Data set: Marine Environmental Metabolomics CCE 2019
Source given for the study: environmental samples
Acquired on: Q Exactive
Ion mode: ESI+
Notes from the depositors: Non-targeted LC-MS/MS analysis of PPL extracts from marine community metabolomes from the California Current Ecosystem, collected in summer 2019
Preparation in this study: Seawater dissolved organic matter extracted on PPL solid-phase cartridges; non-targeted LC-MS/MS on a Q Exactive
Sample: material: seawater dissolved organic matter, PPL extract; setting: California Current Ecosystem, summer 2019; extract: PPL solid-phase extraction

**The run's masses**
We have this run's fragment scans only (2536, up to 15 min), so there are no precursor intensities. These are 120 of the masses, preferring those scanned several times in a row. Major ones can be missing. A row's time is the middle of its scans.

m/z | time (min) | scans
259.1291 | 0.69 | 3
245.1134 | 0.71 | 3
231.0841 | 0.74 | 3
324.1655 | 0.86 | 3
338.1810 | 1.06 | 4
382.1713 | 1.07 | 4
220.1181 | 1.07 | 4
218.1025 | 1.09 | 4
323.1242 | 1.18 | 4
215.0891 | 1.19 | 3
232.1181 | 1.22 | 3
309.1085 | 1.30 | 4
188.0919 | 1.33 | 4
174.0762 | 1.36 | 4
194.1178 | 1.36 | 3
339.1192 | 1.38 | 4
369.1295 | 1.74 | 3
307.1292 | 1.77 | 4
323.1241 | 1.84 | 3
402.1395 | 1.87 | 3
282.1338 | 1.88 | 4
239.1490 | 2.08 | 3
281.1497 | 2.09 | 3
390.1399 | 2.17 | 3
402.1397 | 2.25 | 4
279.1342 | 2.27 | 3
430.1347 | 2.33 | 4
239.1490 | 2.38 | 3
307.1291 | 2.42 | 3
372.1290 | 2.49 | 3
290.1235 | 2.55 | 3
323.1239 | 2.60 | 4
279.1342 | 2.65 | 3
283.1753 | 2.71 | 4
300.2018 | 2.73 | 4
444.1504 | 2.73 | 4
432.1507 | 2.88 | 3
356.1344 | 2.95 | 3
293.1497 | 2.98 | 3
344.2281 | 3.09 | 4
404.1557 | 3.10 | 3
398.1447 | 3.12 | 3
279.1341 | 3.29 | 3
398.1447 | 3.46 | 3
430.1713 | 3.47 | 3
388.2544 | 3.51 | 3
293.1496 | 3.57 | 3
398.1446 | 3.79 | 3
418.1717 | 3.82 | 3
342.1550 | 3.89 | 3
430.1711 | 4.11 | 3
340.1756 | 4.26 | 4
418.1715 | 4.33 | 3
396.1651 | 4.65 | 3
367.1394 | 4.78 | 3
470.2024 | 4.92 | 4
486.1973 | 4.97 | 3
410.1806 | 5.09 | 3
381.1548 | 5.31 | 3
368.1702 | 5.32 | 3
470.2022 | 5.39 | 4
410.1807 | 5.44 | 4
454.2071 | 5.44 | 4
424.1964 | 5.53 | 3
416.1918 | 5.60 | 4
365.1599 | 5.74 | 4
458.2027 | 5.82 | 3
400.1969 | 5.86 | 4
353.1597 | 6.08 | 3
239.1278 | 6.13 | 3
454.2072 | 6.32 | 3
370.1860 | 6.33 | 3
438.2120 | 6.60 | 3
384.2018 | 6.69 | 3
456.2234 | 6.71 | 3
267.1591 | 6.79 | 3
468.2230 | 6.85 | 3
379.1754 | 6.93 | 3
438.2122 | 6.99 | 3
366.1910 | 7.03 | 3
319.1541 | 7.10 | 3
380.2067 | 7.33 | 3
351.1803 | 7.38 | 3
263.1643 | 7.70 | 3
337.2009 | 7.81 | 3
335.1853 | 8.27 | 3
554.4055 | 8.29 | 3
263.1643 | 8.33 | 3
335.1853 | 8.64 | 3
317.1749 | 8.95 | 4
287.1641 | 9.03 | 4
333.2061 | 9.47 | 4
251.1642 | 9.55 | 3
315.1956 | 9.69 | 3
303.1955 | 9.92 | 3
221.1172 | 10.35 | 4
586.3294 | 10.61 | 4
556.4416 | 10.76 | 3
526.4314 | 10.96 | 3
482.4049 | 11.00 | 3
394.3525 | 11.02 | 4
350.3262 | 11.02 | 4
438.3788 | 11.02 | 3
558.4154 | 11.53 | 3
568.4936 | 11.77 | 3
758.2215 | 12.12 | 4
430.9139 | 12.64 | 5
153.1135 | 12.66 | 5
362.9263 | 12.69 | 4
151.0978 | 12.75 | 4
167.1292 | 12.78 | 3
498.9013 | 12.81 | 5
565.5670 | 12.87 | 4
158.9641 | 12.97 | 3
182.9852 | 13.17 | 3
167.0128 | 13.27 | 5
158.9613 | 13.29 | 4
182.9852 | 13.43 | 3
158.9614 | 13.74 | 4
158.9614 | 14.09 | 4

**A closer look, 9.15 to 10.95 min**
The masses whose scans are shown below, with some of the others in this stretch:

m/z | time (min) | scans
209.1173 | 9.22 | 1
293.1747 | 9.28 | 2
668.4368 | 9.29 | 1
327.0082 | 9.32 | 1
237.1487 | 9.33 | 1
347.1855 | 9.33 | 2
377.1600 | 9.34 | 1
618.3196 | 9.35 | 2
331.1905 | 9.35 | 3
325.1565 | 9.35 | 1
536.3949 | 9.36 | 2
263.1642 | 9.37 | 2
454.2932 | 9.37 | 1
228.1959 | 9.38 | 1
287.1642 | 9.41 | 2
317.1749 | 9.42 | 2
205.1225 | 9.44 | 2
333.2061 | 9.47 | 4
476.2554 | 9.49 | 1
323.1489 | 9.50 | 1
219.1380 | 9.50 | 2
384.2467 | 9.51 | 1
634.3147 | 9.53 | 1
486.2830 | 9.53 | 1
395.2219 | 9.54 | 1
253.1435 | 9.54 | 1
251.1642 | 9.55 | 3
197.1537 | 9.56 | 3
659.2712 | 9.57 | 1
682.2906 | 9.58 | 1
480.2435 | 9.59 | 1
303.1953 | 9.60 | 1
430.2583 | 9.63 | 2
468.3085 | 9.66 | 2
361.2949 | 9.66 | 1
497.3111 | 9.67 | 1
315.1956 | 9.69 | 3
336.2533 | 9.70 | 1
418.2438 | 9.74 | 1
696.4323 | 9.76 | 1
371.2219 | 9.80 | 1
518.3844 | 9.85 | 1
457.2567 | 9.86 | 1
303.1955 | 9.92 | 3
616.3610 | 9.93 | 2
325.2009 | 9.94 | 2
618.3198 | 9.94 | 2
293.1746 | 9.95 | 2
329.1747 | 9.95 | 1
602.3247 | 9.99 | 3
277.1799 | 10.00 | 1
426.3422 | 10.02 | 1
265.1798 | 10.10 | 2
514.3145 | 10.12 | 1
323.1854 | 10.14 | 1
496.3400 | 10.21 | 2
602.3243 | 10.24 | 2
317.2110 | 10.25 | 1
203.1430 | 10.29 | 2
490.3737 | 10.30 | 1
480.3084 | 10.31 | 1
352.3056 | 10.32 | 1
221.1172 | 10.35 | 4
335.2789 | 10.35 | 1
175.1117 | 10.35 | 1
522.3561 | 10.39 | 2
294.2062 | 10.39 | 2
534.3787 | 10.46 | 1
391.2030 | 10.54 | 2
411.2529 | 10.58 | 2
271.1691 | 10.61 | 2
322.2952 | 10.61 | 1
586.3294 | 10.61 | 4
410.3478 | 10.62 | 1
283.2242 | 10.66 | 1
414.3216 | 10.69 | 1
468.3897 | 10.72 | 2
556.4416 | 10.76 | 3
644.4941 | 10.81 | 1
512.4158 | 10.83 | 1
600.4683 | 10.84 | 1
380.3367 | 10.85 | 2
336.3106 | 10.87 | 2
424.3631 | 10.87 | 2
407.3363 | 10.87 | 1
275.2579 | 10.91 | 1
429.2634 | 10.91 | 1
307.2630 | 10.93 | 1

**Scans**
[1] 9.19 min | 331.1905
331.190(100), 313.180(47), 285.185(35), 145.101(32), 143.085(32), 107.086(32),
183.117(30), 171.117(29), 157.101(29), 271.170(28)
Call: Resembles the [M+H-H2O]+ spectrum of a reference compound (CC1(C(=O)O)CCCC2(C)C1CCC13CC(CCC21)C1(CO)OC31, m/z 317.2111); the precursor differs by +O -H2. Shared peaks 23, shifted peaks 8. Ion formula C20H27O4+. The formula is firmer than the structure.
Fragment ions: 107.086 = C8H11+; 143.085 = C11H11+; 157.101 = C12H13+; 171.117 = C13H15+; 183.117 = C14H15+; 285.185 = C19H25O2+; 313.180 = C20H25O3+; 331.190 = C20H27O4+ (precursor)

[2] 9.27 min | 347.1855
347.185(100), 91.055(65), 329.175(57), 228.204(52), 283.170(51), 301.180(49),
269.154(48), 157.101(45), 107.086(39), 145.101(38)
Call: Ion formula C20H27O5+; adduct and structure open. Confidence 1.00.
Fragment ions: 91.055 = C7H7+; 107.086 = C8H11+; 157.101 = C12H13+; 269.154 = C18H21O2+; 283.170 = C19H23O2+; 301.180 = C19H25O3+; 329.175 = C20H25O4+; 347.185 = C20H27O5+ (precursor)

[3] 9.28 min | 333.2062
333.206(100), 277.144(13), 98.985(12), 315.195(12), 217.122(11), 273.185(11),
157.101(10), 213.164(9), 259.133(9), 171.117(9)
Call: Ion formula C20H29O4+; adduct and structure open. Confidence 1.00.
Fragment ions: 157.101 = C12H13+; 171.117 = C13H15+; 213.164 = C16H21+; 217.122 = C14H17O2+; 259.133 = C16H19O3+; 277.144 = C16H21O4+; 315.195 = C20H27O3+; 333.206 = C20H29O4+ (precursor)

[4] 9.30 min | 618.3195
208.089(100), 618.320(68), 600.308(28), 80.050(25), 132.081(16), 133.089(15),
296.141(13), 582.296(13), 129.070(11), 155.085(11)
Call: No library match. No confident formula. Low-mass fragments fit 155.085 C12H11+, 132.081 C9H10N+, 129.070 C10H9+, 80.050 C5H6N+.

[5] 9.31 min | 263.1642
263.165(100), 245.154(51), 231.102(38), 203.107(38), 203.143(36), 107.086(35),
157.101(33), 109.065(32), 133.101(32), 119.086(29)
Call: Ion formula C16H23O3+; adduct and structure open. Confidence 1.00.
Fragment ions: 107.086 = C8H11+; 109.065 = C7H9O+; 119.086 = C9H11+; 157.101 = C12H13+; 203.107 = C13H15O2+; 203.143 = C14H19O+; 245.154 = C16H21O2+; 263.165 = C16H23O3+ (precursor)

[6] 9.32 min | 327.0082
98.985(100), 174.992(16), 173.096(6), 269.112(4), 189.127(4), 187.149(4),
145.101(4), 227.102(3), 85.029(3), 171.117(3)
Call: Ion formula C9H19Cl3O4P+; adduct and structure open. A better scan would help confirm this.

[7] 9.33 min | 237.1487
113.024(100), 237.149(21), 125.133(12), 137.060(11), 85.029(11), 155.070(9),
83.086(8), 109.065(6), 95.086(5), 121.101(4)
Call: Ion formula C14H21O3+; adduct and structure open. Confidence 1.00.
Fragment ions: 83.086 = C6H11+; 85.029 = C4H5O2+; 95.086 = C7H11+; 109.065 = C7H9O+; 113.024 = C5H5O3+; 121.101 = C9H13+; 125.133 = C9H17+; 137.060 = C8H9O2+; 155.070 = C8H11O3+; 237.149 = C14H21O3+ (precursor)

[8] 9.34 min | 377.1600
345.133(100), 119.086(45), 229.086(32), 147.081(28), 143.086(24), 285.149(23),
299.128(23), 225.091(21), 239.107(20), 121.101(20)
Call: C20H25O7+; most likely C20H24O7 as [M+H]+. No structure assigned. Confidence 0.83.
Fragment ions: 119.086 = C9H11+; 121.101 = C9H13+; 143.086 = C11H11+; 147.081 = C10H11O+; 225.091 = C15H13O2+; 229.086 = C14H13O3+; 239.107 = C16H15O2+; 285.149 = C18H21O3+; 299.128 = C18H19O4+

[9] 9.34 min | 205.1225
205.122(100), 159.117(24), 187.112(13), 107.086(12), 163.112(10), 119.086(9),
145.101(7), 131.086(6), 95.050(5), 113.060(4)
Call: Ion formula C13H17O2+; adduct and structure open. Confidence 1.00.
Fragment ions: 95.050 = C6H7O+; 107.086 = C8H11+; 113.060 = C6H9O2+; 119.086 = C9H11+; 131.086 = C10H11+; 159.117 = C12H15+; 163.112 = C11H15O+; 187.112 = C13H15O+; 205.122 = C13H17O2+ (precursor)

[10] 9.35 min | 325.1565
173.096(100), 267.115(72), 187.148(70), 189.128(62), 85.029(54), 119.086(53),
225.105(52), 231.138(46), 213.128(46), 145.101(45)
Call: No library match. Candidate ion formulas, none certain: C18H26ClO3+ 0.15. Low-mass fragments fit 119.086 C9H11+, 85.029 C4H5O2+.

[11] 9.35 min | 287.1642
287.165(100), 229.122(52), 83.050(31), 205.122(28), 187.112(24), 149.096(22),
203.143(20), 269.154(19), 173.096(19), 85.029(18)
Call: Ion formula C18H23O3+; adduct and structure open. Confidence 0.99.
Fragment ions: 83.050 = C5H7O+; 85.029 = C4H5O2+; 149.096 = C10H13O+; 173.096 = C12H13O+; 187.112 = C13H15O+; 203.143 = C14H19O+; 205.122 = C13H17O2+; 229.122 = C15H17O2+; 269.154 = C18H21O2+; 287.165 = C18H23O3+ (precursor)

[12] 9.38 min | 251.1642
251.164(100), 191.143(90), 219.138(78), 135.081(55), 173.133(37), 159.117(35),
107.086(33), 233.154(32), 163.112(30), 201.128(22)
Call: C15H23O3+; most likely C15H22O3 as [M+H]+. No structure assigned. Confidence 0.96.
Fragment ions: 107.086 = C8H11+; 135.081 = C9H11O+; 159.117 = C12H15+; 163.112 = C11H15O+; 173.133 = C13H17+; 191.143 = C13H19O+; 201.128 = C14H17O+; 219.138 = C14H19O2+; 233.154 = C15H21O2+; 251.164 = C15H23O3+ (precursor)

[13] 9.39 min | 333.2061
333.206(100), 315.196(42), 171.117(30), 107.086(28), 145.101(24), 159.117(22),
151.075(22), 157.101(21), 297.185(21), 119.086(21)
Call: Ion formula C20H29O4+; adduct and structure open. Confidence 1.00.
Fragment ions: 107.086 = C8H11+; 119.086 = C9H11+; 151.075 = C9H11O2+; 157.101 = C12H13+; 159.117 = C12H15+; 171.117 = C13H15+; 297.185 = C20H25O2+; 315.196 = C20H27O3+; 333.206 = C20H29O4+ (precursor)

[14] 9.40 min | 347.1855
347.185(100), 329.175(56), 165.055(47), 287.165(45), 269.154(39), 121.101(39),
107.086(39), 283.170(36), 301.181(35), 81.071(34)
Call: Ion formula C20H27O5+; adduct and structure open. Confidence 1.00.
Fragment ions: 81.071 = C6H9+; 107.086 = C8H11+; 121.101 = C9H13+; 165.055 = C9H9O3+; 269.154 = C18H21O2+; 283.170 = C19H23O2+; 287.165 = C18H23O3+; 301.181 = C19H25O3+; 329.175 = C20H25O4+; 347.185 = C20H27O5+ (precursor)

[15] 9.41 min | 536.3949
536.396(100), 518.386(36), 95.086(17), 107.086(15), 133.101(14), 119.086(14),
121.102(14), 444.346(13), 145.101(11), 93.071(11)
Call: Ion formula C31H54NO6+; adduct and structure open. Confidence 0.95.
Fragment ions: 93.071 = C7H9+; 95.086 = C7H11+; 107.086 = C8H11+; 119.086 = C9H11+; 121.102 = C9H13+; 518.386 = C31H52NO5+; 536.396 = C31H54NO6+ (precursor)

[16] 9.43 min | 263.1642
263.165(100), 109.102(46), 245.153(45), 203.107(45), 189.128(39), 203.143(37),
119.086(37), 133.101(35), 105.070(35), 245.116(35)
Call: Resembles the [M+H]+ spectrum of Damsin (C=C1C(=O)OC2C1CCC(C)C1CCC(=O)C12C, m/z 249.1485); the precursor differs by +CH2. 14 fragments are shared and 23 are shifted. Formula C16H22O3, [M+H]+. Likely change: one more CH2 (methylated form or homolog). Treat the relationship as a lead only.
Fragment ions: 105.070 = C8H9+; 109.102 = C8H13+; 119.086 = C9H11+; 189.128 = C13H17O+; 203.107 = C13H15O2+; 203.143 = C14H19O+; 245.153 = C16H21O2+; 263.165 = C16H23O3+ (precursor)

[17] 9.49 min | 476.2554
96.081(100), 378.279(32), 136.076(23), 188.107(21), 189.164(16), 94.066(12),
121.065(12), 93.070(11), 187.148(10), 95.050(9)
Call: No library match. Candidate ion formulas, none certain: C26H39NO5P+ 0.16. Mass differences fit H3PO4 to 378.279. Low-mass fragments fit 136.076 C8H10NO+, 121.065 C8H9O+, 96.081 C6H10N+, 95.050 C6H7O+, 94.066 C6H8N+, 93.070 C7H9+.

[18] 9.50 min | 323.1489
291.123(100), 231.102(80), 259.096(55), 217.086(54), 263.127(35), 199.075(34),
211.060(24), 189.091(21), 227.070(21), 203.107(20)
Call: Tentatively COC(=O)CCC(C)=CCC1=C(C)C(=O)C(OC)=C(OC)C1=O or a related isomer (C17H22O6, [M+H]+). Confidence 0.51.
Chance of each structure for C17H22O6 [M+H]+: COC(=O)CCC(C)=CCC1=C(C)C(=O)C(OC)=C(OC)C1=O: 0.35; COC(=O)C1CCC(C2=C(C)C(=O)C(OC)=C(OC)C2=O)CC1: 0.03; something else: 0.62
Fragment ions: 189.091 = C12H13O2+; 203.107 = C13H15O2+; 211.060 = C10H11O5+; 217.086 = C13H13O3+; 227.070 = C14H11O3+; 231.102 = C14H15O3+; 259.096 = C15H15O4+; 291.123 = C16H19O5+

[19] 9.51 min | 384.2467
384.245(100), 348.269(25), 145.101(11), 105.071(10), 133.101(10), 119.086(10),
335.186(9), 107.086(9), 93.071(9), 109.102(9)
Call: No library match. No confident formula. Low-mass fragments fit 119.086 C9H11+, 109.102 C8H13+, 107.086 C8H11+, 105.071 C8H9+, 93.071 C7H9+.

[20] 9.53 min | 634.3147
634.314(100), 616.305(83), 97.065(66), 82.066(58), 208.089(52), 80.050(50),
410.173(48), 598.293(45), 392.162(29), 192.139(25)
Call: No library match. Candidate ion formulas, none certain: C33H49NO9P+ 0.67. The first would be C33H48NO9P as [M+H]+. Under C33H49NO9P+: fragment formulas: 616.305 C33H47NO8P+, 598.293 C33H45NO7P+, 410.173 C20H29NO6P+, 192.139 C12H18NO+, 97.065 C6H9O+, 82.066 C5H8N+, 80.050 C5H6N+. Mass differences fit H2O to 616.305.

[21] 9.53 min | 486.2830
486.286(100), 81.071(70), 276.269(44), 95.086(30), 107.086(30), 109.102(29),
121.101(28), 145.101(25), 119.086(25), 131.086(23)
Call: Ion formula C26H41NNaO6+; adduct and structure open. This ion alone may not settle the call. Confidence 0.94.
Fragment ions: 81.071 = C6H9+; 95.086 = C7H11+; 107.086 = C8H11+; 109.102 = C8H13+; 119.086 = C9H11+; 121.101 = C9H13+; 131.086 = C10H11+; 276.269 = C19H34N+; 486.286 = C26H41NNaO6+ (precursor)

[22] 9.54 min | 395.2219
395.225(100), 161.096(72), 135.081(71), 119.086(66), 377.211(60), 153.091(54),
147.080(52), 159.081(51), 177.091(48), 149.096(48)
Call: Ion formula C25H31O4+; adduct and structure open. Confidence 1.00.
Fragment ions: 119.086 = C9H11+; 135.081 = C9H11O+; 147.080 = C10H11O+; 149.096 = C10H13O+; 153.091 = C9H13O2+; 159.081 = C11H11O+; 161.096 = C11H13O+; 177.091 = C11H13O2+; 395.225 = C25H31O4+ (precursor)

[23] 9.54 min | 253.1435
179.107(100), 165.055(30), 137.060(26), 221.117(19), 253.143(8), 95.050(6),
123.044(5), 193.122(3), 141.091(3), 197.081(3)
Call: C14H21O4+; most likely C14H20O4 as [M+H]+. No structure assigned. Confidence 0.89.
Fragment ions: 95.050 = C6H7O+; 123.044 = C7H7O2+; 137.060 = C8H9O2+; 165.055 = C9H9O3+; 179.107 = C11H15O2+; 221.117 = C13H17O3+; 253.143 = C14H21O4+ (precursor)

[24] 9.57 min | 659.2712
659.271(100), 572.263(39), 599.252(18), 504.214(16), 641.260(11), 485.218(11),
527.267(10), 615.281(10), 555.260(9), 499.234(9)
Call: Ion formula probably C35H39N4O9+. Confidence 0.82.
Fragment ions: 485.218 = C27H33O8+; 504.214 = C28H30N3O6+; 599.252 = C33H35N4O7+; 659.271 = C35H39N4O9+ (precursor)

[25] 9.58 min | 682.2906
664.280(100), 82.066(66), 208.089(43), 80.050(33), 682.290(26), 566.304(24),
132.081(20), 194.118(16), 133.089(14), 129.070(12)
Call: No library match. No confident formula. Low-mass fragments fit 132.081 C9H10N+, 129.070 C10H9+, 82.066 C5H8N+, 80.050 C5H6N+.

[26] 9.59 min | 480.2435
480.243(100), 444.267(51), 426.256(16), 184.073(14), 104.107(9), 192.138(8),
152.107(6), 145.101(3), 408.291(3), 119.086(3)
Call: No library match. No confident formula. Low-mass fragments fit 119.086 C9H11+, 104.107 C5H14NO+.

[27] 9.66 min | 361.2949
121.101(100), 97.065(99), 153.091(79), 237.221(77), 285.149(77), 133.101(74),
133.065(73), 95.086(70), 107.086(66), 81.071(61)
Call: Ion formula probably C20H41O5+. Confidence 0.58.
Fragment ions: 81.071 = C6H9+; 95.086 = C7H11+; 97.065 = C6H9O+; 107.086 = C8H11+; 121.101 = C9H13+; 133.065 = C9H9O+; 153.091 = C9H13O2+

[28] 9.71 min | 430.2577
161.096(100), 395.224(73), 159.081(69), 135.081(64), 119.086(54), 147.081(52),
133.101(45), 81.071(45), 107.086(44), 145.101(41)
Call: C25H36NO5+; most likely C25H32O5 as [M+NH4]+. No structure assigned. Confidence 0.93.
Fragment ions: 81.071 = C6H9+; 107.086 = C8H11+; 119.086 = C9H11+; 135.081 = C9H11O+; 147.081 = C10H11O+; 159.081 = C11H11O+; 161.096 = C11H13O+

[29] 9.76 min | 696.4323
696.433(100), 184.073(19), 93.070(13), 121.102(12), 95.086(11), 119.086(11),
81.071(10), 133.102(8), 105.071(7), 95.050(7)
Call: Precursor ion composition C37H62NO11+; no structure assigned.
Fragment ions: 81.071 = C6H9+; 93.070 = C7H9+; 95.050 = C6H7O+; 95.086 = C7H11+; 105.071 = C8H9+; 119.086 = C9H11+; 121.102 = C9H13+; 696.433 = C37H62NO11+ (precursor)

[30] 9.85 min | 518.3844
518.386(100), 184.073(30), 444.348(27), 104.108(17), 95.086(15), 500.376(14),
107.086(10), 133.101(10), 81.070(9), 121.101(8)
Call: The ion is best explained as C31H52NO5+.
Fragment ions: 81.070 = C6H9+; 95.086 = C7H11+; 104.108 = C5H14NO+; 107.086 = C8H11+; 121.101 = C9H13+; 444.348 = C28H46NO3+; 500.376 = C31H50NO4+; 518.386 = C31H52NO5+ (precursor)

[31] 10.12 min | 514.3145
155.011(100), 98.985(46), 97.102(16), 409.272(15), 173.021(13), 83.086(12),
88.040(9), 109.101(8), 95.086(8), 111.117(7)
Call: Ion formula C23H49NO9P+; adduct and structure open. Confidence 0.99. Likely class: Glycerophospholipids.
Fragment ions: 83.086 = C6H11+; 88.040 = C3H6NO2+; 95.086 = C7H11+; 97.102 = C7H13+; 98.985 = H4O4P+; 109.101 = C8H13+; 111.117 = C8H15+; 155.011 = C3H8O5P+; 173.021 = C3H10O6P+; 409.272 = C20H42O6P+

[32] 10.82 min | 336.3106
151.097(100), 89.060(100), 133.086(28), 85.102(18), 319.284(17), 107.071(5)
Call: Likely Triethylene Glycol Monododecyl Ether, CCCCCCCCCCCCOCCOCCOCCO or a close isomer (C18H38O4, [M+NH4]+). Confidence 0.72. Likely class: Organooxygen compounds.
Fragment ions: 85.102 = C6H13+; 107.071 = C4H11O3+; 151.097 = C6H15O4+

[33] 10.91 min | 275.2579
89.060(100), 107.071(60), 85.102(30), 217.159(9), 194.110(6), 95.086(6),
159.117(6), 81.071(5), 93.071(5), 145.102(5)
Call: Tentatively 2-(2-dodecoxyethoxy)ethanol, CCCCCCCCCCCCOCCOCCO or a related isomer (C16H34O3, [M+H]+). Confidence 0.55. Likely class: Organooxygen compounds.
Fragment ions: 81.071 = C6H9+; 85.102 = C6H13+; 93.071 = C7H9+; 95.086 = C7H11+; 107.071 = C4H11O3+

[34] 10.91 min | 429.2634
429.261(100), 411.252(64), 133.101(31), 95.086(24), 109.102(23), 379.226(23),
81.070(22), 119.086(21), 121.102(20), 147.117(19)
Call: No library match. No confident formula. Low-mass fragments fit 147.117 C11H15+, 121.102 C9H13+, 119.086 C9H11+, 109.102 C8H13+, 95.086 C7H11+, 81.070 C6H9+.

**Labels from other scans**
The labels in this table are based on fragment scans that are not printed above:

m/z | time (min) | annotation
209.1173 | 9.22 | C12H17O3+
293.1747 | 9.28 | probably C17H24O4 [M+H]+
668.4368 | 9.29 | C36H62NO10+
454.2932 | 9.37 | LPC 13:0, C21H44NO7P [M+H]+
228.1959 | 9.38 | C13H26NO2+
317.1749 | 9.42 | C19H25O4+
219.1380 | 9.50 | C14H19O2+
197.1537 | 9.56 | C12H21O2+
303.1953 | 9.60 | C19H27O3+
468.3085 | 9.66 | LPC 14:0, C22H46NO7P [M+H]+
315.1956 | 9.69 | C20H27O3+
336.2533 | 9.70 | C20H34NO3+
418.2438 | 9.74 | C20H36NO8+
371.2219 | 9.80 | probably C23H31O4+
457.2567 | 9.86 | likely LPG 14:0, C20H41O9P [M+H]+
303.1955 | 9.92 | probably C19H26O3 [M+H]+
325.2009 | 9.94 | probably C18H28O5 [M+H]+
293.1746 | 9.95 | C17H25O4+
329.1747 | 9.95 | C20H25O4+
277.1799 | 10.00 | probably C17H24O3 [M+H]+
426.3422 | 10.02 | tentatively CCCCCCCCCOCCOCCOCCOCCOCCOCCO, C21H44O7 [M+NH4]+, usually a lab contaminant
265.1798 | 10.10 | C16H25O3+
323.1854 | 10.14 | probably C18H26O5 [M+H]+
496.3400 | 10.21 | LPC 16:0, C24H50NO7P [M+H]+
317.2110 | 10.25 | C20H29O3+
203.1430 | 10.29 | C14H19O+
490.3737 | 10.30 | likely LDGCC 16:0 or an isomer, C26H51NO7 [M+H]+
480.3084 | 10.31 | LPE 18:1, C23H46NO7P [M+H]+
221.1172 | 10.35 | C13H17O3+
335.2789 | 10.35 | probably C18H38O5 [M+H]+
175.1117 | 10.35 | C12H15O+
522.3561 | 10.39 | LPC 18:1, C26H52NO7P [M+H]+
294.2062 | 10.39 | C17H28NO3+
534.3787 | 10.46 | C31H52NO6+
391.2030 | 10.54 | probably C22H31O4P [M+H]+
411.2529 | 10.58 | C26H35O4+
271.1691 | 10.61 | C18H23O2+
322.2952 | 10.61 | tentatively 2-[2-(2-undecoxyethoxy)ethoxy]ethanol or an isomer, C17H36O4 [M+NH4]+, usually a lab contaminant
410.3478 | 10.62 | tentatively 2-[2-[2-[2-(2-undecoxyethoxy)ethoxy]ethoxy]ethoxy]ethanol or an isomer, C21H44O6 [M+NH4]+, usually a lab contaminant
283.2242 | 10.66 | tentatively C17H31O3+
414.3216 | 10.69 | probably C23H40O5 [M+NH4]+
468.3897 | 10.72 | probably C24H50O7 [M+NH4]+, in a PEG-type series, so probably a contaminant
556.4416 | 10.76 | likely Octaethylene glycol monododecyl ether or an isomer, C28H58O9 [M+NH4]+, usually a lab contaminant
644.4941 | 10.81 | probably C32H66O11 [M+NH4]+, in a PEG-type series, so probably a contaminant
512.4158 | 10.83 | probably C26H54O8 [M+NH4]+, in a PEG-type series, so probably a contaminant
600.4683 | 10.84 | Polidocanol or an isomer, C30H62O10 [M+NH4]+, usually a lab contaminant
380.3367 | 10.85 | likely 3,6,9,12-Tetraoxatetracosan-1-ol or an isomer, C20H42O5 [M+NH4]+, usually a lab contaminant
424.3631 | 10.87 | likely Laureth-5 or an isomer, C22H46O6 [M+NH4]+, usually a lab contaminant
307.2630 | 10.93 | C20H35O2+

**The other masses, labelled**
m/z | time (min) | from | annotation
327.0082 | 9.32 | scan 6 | probably C9H19Cl3O4P+
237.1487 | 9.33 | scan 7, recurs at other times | C14H21O3+ (perhaps background, or a peak's tail)
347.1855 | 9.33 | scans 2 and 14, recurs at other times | C20H27O5+ (perhaps background, or a peak's tail)
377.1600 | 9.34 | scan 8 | probably C20H24O7 [M+H]+
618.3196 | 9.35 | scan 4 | unknown
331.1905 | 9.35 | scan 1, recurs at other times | C20H27O4+ (perhaps background, or a peak's tail)
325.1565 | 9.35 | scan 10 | unknown
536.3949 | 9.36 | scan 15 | C31H54NO6+
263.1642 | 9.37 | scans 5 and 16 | probably C16H22O3 [M+H]+
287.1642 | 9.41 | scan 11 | C18H23O3+
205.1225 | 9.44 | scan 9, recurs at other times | C13H17O2+ (perhaps background, or a peak's tail)
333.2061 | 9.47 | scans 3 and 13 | C20H29O4+
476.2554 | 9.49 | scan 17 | unknown
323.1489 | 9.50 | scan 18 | tentatively COC(=O)CCC(C)=CCC1=C(C)C(=O)C(OC)=C(OC)C1=O or an isomer, C17H22O6 [M+H]+
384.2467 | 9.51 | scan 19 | unknown
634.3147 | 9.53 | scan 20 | unknown
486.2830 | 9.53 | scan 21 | probably C26H41NNaO6+
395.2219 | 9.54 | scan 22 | C25H31O4+
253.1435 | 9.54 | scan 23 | probably C14H20O4 [M+H]+
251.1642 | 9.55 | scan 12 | probably C15H22O3 [M+H]+
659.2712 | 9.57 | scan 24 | tentatively C35H39N4O9+
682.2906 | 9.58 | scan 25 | unknown
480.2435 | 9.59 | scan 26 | unknown
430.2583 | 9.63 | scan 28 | probably C25H32O5 [M+NH4]+
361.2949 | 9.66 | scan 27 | tentatively C20H41O5+
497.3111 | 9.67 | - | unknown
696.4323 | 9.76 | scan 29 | C37H62NO11+
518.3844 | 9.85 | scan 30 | C31H52NO5+
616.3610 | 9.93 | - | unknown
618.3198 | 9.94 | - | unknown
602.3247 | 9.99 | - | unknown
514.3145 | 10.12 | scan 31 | C23H49NO9P+
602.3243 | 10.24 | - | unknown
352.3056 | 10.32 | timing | probably [M+NH4]+ of the molecule that gives 335.2789 (C18H38O5)
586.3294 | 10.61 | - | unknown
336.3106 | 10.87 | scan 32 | likely Triethylene Glycol Monododecyl Ether or an isomer, C18H38O4 [M+NH4]+, usually a lab contaminant
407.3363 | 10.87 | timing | probably [M+H]+ of the molecule that gives 424.3631 (likely Laureth-5 or an isomer), usually a lab contaminant
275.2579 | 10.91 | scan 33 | tentatively 2-(2-dodecoxyethoxy)ethanol or an isomer, C16H34O3 [M+H]+, usually a lab contaminant
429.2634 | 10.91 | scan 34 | unknown

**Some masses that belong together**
- At 10.35 min, 2 masses probably come from one molecule, C18H38O5: 335.2789 [M+H]+ and 352.3056 [M+NH4]+.
- At 10.87 min, 2 masses probably come from one molecule, likely Laureth-5 or an isomer (C22H46O6), usually a lab contaminant: 424.3631 [M+NH4]+ and 407.3363 [M+H]+.